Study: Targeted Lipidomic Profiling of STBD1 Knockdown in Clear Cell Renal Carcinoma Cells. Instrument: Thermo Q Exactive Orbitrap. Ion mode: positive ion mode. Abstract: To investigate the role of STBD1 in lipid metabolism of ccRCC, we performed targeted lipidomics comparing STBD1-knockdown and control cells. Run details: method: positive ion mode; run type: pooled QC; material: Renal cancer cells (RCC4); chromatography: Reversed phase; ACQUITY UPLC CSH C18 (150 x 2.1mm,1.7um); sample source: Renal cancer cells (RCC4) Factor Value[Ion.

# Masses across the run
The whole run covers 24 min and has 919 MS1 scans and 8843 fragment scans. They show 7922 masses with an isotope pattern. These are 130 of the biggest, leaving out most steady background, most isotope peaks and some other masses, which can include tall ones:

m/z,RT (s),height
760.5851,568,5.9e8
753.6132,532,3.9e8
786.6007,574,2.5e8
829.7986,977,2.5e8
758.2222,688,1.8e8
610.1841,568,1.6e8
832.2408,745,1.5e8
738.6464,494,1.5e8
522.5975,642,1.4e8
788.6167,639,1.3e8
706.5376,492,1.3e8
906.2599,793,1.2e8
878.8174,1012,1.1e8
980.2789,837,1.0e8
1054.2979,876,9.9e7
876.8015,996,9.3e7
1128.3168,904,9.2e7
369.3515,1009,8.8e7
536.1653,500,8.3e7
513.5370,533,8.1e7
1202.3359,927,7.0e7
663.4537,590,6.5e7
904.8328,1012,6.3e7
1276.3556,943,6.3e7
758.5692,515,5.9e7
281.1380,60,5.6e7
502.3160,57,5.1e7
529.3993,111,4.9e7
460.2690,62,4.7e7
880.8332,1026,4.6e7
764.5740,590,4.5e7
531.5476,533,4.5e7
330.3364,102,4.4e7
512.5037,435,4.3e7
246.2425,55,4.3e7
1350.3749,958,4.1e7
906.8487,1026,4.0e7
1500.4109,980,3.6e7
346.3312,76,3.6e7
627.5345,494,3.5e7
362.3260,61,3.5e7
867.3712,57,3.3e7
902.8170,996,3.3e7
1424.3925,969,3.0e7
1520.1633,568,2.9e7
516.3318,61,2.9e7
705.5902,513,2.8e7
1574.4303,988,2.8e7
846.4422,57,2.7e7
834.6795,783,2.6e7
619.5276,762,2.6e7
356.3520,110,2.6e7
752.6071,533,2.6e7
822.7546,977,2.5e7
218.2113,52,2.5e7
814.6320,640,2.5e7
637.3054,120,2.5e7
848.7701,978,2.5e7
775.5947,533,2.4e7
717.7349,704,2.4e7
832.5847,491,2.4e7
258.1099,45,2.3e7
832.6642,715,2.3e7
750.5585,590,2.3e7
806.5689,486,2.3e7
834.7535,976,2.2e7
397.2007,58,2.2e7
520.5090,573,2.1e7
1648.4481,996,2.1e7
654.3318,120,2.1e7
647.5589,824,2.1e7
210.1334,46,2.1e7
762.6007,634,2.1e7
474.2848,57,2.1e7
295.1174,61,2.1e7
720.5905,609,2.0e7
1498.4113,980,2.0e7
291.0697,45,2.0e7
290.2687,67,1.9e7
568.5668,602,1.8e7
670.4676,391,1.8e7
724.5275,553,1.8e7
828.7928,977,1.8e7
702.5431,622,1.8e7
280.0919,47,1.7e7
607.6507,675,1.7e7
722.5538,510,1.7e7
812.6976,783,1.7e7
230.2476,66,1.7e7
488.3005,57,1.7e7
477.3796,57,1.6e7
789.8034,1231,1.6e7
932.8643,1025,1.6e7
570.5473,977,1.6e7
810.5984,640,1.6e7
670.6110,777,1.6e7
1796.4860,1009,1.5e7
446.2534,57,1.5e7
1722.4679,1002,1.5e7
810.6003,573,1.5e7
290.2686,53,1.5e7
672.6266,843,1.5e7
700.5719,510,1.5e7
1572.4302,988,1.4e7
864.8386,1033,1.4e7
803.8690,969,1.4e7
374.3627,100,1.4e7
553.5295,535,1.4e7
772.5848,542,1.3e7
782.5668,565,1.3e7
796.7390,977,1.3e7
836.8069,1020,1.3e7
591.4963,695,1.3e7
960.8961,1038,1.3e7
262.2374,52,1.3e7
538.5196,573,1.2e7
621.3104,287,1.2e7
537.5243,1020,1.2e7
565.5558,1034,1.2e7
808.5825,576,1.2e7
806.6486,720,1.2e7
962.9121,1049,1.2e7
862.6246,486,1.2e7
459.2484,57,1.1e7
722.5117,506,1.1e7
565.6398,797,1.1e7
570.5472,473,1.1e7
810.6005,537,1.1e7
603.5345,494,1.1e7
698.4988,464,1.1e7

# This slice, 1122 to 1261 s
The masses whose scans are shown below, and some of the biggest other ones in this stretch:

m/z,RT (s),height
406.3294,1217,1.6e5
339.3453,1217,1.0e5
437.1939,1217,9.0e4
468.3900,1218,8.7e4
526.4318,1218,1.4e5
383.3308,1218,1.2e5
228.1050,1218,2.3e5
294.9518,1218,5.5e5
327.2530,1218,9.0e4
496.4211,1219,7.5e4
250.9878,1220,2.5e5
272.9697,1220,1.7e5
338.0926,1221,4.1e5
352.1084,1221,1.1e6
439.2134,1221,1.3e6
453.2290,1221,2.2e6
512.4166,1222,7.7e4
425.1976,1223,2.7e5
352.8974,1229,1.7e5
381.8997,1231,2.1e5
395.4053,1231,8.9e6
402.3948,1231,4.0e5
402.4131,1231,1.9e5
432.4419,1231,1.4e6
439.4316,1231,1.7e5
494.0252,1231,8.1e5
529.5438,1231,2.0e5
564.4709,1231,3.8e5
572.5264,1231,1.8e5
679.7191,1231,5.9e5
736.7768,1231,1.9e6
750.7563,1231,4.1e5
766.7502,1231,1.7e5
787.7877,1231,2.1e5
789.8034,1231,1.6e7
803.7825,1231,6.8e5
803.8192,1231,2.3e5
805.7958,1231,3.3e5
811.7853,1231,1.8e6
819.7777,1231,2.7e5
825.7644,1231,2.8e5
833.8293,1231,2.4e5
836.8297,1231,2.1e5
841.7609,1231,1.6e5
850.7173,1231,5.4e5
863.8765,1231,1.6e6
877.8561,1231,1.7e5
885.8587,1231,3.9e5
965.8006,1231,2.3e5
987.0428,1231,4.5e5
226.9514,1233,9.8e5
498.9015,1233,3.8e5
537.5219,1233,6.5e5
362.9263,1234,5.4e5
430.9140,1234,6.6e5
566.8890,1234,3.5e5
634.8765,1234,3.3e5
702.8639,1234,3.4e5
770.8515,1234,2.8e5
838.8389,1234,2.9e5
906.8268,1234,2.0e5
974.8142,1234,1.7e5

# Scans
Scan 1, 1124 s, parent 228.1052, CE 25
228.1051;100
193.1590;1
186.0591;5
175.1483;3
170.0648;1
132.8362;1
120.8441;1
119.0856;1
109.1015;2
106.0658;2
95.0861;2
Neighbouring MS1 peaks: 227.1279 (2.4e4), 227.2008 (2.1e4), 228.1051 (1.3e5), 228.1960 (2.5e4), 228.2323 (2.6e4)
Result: Neutral losses: C3H6 to 186.0591. Low-mass fragments fit 119.0856 C9H11+, 109.1015 C8H13+, 106.0658 C7H8N+, 95.0861 C7H11+.

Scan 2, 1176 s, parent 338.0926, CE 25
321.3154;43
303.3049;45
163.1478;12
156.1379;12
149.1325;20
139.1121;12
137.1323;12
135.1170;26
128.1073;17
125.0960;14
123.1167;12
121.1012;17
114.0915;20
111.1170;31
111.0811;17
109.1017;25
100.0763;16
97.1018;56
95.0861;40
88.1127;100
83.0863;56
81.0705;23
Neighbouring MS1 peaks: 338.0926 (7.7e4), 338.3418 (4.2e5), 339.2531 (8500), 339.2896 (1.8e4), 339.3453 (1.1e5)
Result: Low-mass fragments fit 111.1170 C8H15+, 97.1018 C7H13+, 95.0861 C7H11+, 88.1127 C5H14N+, 83.0863 C6H11+. The spectrum may be mixed.

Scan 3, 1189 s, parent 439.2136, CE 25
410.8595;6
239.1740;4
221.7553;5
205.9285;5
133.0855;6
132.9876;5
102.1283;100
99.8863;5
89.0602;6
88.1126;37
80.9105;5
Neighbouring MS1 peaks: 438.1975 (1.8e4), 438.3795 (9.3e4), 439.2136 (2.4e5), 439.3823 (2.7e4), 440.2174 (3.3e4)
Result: Low-mass fragments fit 102.1283 C6H16N+, 89.0602 C4H9O2+, 88.1126 C5H14N+.

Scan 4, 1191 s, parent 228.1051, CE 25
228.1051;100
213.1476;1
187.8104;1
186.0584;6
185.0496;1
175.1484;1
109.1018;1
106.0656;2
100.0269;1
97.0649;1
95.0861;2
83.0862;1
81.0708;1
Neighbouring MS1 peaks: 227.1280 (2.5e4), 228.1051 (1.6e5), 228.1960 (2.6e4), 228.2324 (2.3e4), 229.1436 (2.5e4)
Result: Neutral losses: C3H6 to 186.0584. Low-mass fragments fit 109.1018 C8H13+, 106.0656 C7H8N+, 97.0649 C6H9O+, 95.0861 C7H11+, 83.0862 C6H11+.

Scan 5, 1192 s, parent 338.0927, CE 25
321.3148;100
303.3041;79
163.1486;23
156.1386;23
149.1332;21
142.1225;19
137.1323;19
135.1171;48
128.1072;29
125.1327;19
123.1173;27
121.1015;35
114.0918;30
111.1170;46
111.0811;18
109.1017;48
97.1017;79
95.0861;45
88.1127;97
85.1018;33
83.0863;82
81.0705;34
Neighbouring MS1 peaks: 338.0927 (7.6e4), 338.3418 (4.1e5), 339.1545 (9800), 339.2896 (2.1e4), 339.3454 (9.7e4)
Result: Low-mass fragments fit 135.1171 C10H15+, 109.1017 C8H13+, 97.1017 C7H13+, 88.1127 C5H14N+, 83.0863 C6H11+. The spectrum may be mixed.

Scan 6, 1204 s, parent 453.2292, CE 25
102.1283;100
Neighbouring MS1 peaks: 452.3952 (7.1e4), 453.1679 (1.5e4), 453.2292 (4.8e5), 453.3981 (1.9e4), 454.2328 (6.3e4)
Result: Low-mass fragments fit 102.1283 C6H16N+.

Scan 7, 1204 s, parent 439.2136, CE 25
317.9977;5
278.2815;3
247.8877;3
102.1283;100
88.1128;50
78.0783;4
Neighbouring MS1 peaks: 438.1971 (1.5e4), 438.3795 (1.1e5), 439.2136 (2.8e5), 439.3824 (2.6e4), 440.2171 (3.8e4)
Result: Low-mass fragments fit 102.1283 C6H16N+, 88.1128 C5H14N+.

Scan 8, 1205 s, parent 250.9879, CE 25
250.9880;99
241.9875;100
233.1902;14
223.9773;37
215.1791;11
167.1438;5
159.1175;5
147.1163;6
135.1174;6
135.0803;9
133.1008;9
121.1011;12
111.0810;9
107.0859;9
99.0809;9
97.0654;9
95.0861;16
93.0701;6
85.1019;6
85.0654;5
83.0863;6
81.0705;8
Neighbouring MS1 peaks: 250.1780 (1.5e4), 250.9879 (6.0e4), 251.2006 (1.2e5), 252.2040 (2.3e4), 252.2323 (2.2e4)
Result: Neutral losses: HCN to 223.9773. The spectrum may be mixed.

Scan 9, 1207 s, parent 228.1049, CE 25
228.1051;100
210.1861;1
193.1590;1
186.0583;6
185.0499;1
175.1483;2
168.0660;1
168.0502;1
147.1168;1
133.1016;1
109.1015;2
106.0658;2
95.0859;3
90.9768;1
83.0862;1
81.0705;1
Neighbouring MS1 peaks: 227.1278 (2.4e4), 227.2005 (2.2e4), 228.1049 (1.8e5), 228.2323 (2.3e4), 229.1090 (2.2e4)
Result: Neutral losses: C3H6 to 186.0583. Low-mass fragments fit 133.1016 C10H13+, 109.1015 C8H13+, 106.0658 C7H8N+, 95.0859 C7H11+, 81.0705 C6H9+.

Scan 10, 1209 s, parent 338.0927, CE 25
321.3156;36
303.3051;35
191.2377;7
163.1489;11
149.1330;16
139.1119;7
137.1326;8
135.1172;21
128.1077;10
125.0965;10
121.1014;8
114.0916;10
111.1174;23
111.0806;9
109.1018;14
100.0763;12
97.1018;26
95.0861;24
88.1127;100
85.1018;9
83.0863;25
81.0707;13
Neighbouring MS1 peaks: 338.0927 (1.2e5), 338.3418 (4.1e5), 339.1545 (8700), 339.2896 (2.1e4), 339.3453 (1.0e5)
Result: Low-mass fragments fit 111.1174 C8H15+, 97.1018 C7H13+, 95.0861 C7H11+, 88.1127 C5H14N+, 83.0863 C6H11+. The spectrum may be mixed.

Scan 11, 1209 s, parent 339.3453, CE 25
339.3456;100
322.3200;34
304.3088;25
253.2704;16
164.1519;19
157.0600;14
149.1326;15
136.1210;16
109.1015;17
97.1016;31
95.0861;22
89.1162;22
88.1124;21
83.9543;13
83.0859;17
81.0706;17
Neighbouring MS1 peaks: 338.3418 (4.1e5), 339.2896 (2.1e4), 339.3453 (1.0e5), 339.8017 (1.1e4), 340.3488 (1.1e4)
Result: Neutral losses: NH3 to 322.3200, H2O + NH3 to 304.3088. The ion is C22H44NO+. The selected precursor is its M+1 isotope peak.

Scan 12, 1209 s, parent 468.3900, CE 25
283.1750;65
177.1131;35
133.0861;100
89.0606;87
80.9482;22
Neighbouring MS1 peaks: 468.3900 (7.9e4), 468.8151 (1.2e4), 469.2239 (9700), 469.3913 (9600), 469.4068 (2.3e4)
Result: C24H54NO7+; most likely C24H50O7 as [M+NH4]+. No structure assigned. Class: Organooxygen compounds.
Ranked candidates for C24H50O7 [M+NH4]+: Hexaethylene glycol monododecyl ether, CCCCCCCCCCCCOCCOCCOCCOCCOCCOCCO (0.14) | CCCCCCCCCCC(C)OCCOCCOCCOCCOCCOCCO (in silico) (0.10) | CC(C)CC(C)CC(CC(C)C)OCCOCCOCCOCCOCCOCCO (0.05) | none of these (0.71)

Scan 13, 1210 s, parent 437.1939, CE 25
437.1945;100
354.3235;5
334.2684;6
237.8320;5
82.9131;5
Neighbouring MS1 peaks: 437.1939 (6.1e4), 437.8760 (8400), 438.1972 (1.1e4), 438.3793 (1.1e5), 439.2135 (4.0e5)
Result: Tentative composition C24H30NaO6+. Another ion of the same compound would help confirm this.

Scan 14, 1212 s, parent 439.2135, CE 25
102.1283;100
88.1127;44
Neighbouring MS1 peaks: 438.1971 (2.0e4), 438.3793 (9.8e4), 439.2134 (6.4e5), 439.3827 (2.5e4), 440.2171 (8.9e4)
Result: Low-mass fragments fit 102.1283 C6H16N+, 88.1127 C5H14N+.

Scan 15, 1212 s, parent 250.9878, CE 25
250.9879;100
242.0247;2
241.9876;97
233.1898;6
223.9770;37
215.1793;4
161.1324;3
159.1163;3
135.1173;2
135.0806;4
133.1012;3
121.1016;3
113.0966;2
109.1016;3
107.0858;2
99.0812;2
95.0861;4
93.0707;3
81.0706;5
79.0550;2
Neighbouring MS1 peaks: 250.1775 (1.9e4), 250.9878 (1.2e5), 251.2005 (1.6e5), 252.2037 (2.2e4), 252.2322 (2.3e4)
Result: Reads as inorganic or metal-containing ion. This scan alone may not settle the call. The spectrum may be mixed.

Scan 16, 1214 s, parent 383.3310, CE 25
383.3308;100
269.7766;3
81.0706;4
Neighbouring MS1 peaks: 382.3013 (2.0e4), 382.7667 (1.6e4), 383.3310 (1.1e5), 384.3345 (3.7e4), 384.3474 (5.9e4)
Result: The ion is C27H43O+. This scan alone may not settle the call.
Ranked candidates: 3,5-cholestadien-7-one, CC(C)CCCC(C)C1CCC2C3C(=O)C=C4C=CCCC4(C)C3CCC12C as [M+H]+ (0.37) | CC(C)CCCC(C)C1CCC2C3C(C=O)=C4C=CCCC4(C)C3CCC12C as [M+H]+ (0.12) | 7-Oxocholesterol, CC(C)CCCC(C)C1CCC2C3C(=O)C=C4CC(O)CCC4(C)C3CCC12C as [M+H-H2O]+ (0.07) | CC(C)CCCC(C)C1CCC2C3=CC=C4CC(=O)CCC4(C)C3CCC21C as [M+H]+ (0.03) | none of these (0.41)

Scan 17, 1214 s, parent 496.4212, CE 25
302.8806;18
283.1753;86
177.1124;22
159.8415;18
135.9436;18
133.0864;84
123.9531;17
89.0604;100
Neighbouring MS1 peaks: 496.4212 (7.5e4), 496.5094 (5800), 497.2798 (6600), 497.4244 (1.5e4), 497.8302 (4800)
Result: C26H58NO7+; most likely C26H54O7 as [M+NH4]+. No structure assigned.

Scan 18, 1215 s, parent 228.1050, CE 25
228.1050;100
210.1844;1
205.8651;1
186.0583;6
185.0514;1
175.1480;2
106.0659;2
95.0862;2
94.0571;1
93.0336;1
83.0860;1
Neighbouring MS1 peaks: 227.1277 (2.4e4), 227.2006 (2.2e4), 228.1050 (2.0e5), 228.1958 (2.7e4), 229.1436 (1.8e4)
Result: Neutral losses: C3H6 to 186.0583. Low-mass fragments fit 106.0659 C7H8N+, 95.0862 C7H11+, 93.0336 C6H5O+, 83.0860 C6H11+.

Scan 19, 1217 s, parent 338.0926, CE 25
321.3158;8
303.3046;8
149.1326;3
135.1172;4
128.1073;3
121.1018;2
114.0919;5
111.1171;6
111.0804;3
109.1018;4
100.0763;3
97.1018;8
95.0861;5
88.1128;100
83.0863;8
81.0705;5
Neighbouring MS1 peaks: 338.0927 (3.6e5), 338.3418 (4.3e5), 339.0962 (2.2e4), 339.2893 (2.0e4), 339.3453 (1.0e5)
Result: Low-mass fragments fit 111.1171 C8H15+, 97.1018 C7H13+, 95.0861 C7H11+, 88.1128 C5H14N+, 83.0863 C6H11+. The spectrum may be mixed.

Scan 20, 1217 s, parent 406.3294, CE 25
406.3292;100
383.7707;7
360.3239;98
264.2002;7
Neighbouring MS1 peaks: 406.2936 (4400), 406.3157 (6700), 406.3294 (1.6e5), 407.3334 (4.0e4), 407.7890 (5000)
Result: Tentative composition C23H45NNaO3+.

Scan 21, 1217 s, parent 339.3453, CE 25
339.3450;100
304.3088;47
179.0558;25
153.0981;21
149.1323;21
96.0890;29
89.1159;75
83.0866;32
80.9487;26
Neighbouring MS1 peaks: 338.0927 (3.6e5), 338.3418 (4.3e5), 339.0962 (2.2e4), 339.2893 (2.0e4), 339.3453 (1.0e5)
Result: Neutral losses: H2O + NH3 to 304.3088. The ion is C22H44NO+. The selected precursor is its M+1 isotope peak.

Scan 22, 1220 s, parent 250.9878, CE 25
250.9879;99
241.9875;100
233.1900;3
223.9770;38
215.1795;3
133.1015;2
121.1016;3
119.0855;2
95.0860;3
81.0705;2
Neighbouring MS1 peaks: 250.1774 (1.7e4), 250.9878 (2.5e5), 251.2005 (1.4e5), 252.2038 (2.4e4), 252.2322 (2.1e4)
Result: Reads as inorganic or metal-containing ion. This scan alone may not settle the call.

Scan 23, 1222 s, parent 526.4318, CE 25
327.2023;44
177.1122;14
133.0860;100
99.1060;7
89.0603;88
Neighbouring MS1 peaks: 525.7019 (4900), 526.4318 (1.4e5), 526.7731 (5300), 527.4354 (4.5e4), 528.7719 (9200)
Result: C27H60NO8+; most likely C27H56O8 as [M+NH4]+. No structure assigned. Class: Organooxygen compounds.
Ranked candidates for C27H56O8 [M+NH4]+: CCCCCCCCCCCCCOCCOCCOCCOCCOCCOCCOCCO (0.19) | CCCCCCCCCCCC(C)OCCOCCOCCOCCOCCOCCOCCO (in silico) (0.10) | none of these (0.71)

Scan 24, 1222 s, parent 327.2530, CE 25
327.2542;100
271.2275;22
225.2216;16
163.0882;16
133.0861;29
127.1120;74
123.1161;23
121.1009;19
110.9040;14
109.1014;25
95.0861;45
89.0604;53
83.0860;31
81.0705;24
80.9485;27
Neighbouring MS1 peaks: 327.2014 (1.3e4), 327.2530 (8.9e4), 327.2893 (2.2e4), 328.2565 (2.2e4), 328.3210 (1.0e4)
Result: The ion is C19H35O4+.

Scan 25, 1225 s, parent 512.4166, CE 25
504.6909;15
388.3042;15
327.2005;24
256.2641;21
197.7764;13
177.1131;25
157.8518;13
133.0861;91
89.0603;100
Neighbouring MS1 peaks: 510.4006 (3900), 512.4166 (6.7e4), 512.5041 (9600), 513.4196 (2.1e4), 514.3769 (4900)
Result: Fragments: 177.1131 C8H17O4+, 133.0861 C6H13O3+, 89.0603 C4H9O2+. The ion is C26H58NO8+. Class: Organooxygen compounds.

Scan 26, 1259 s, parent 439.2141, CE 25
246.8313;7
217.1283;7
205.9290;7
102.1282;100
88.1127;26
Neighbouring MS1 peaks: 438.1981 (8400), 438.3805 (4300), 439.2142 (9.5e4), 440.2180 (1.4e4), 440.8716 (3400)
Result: Low-mass fragments fit 102.1282 C6H16N+, 88.1127 C5H14N+.

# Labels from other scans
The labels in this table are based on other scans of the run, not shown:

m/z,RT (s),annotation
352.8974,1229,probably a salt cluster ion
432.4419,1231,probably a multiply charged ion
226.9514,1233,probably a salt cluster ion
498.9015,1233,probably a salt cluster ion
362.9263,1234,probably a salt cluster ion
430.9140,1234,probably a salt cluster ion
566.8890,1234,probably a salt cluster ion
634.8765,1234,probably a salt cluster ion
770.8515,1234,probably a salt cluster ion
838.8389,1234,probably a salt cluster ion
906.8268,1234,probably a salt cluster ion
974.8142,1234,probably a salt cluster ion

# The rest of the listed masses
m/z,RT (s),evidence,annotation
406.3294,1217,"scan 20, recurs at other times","tentatively C23H45NNaO3+ (perhaps background, or a peak's tail)"
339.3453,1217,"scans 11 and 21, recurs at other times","perhaps an isotope peak of C22H44NO+ (perhaps background, or a peak's tail)"
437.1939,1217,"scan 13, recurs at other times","tentatively C24H30NaO6+ (perhaps background, or a peak's tail)"
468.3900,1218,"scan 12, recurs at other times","probably C24H50O7 [M+NH4]+ (perhaps background, or a peak's tail)"
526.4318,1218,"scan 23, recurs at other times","probably C27H56O8 [M+NH4]+ (perhaps background, or a peak's tail)"
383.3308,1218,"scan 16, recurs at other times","probably C27H43O+ (perhaps background, or a peak's tail)"
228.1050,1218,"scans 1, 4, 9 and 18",not assigned
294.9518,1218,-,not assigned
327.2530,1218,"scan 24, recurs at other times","C19H35O4+ (perhaps background, or a peak's tail)"
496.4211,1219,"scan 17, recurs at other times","probably C26H54O7 [M+NH4]+ (perhaps background, or a peak's tail)"
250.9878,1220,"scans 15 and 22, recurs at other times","probably an inorganic or metal-containing ion (perhaps background, or a peak's tail)"
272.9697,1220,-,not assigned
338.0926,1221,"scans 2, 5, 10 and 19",not assigned
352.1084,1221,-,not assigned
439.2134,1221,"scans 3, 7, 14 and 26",not assigned
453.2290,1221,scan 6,not assigned
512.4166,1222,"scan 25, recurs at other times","C26H58NO8+ (perhaps background, or a peak's tail)"
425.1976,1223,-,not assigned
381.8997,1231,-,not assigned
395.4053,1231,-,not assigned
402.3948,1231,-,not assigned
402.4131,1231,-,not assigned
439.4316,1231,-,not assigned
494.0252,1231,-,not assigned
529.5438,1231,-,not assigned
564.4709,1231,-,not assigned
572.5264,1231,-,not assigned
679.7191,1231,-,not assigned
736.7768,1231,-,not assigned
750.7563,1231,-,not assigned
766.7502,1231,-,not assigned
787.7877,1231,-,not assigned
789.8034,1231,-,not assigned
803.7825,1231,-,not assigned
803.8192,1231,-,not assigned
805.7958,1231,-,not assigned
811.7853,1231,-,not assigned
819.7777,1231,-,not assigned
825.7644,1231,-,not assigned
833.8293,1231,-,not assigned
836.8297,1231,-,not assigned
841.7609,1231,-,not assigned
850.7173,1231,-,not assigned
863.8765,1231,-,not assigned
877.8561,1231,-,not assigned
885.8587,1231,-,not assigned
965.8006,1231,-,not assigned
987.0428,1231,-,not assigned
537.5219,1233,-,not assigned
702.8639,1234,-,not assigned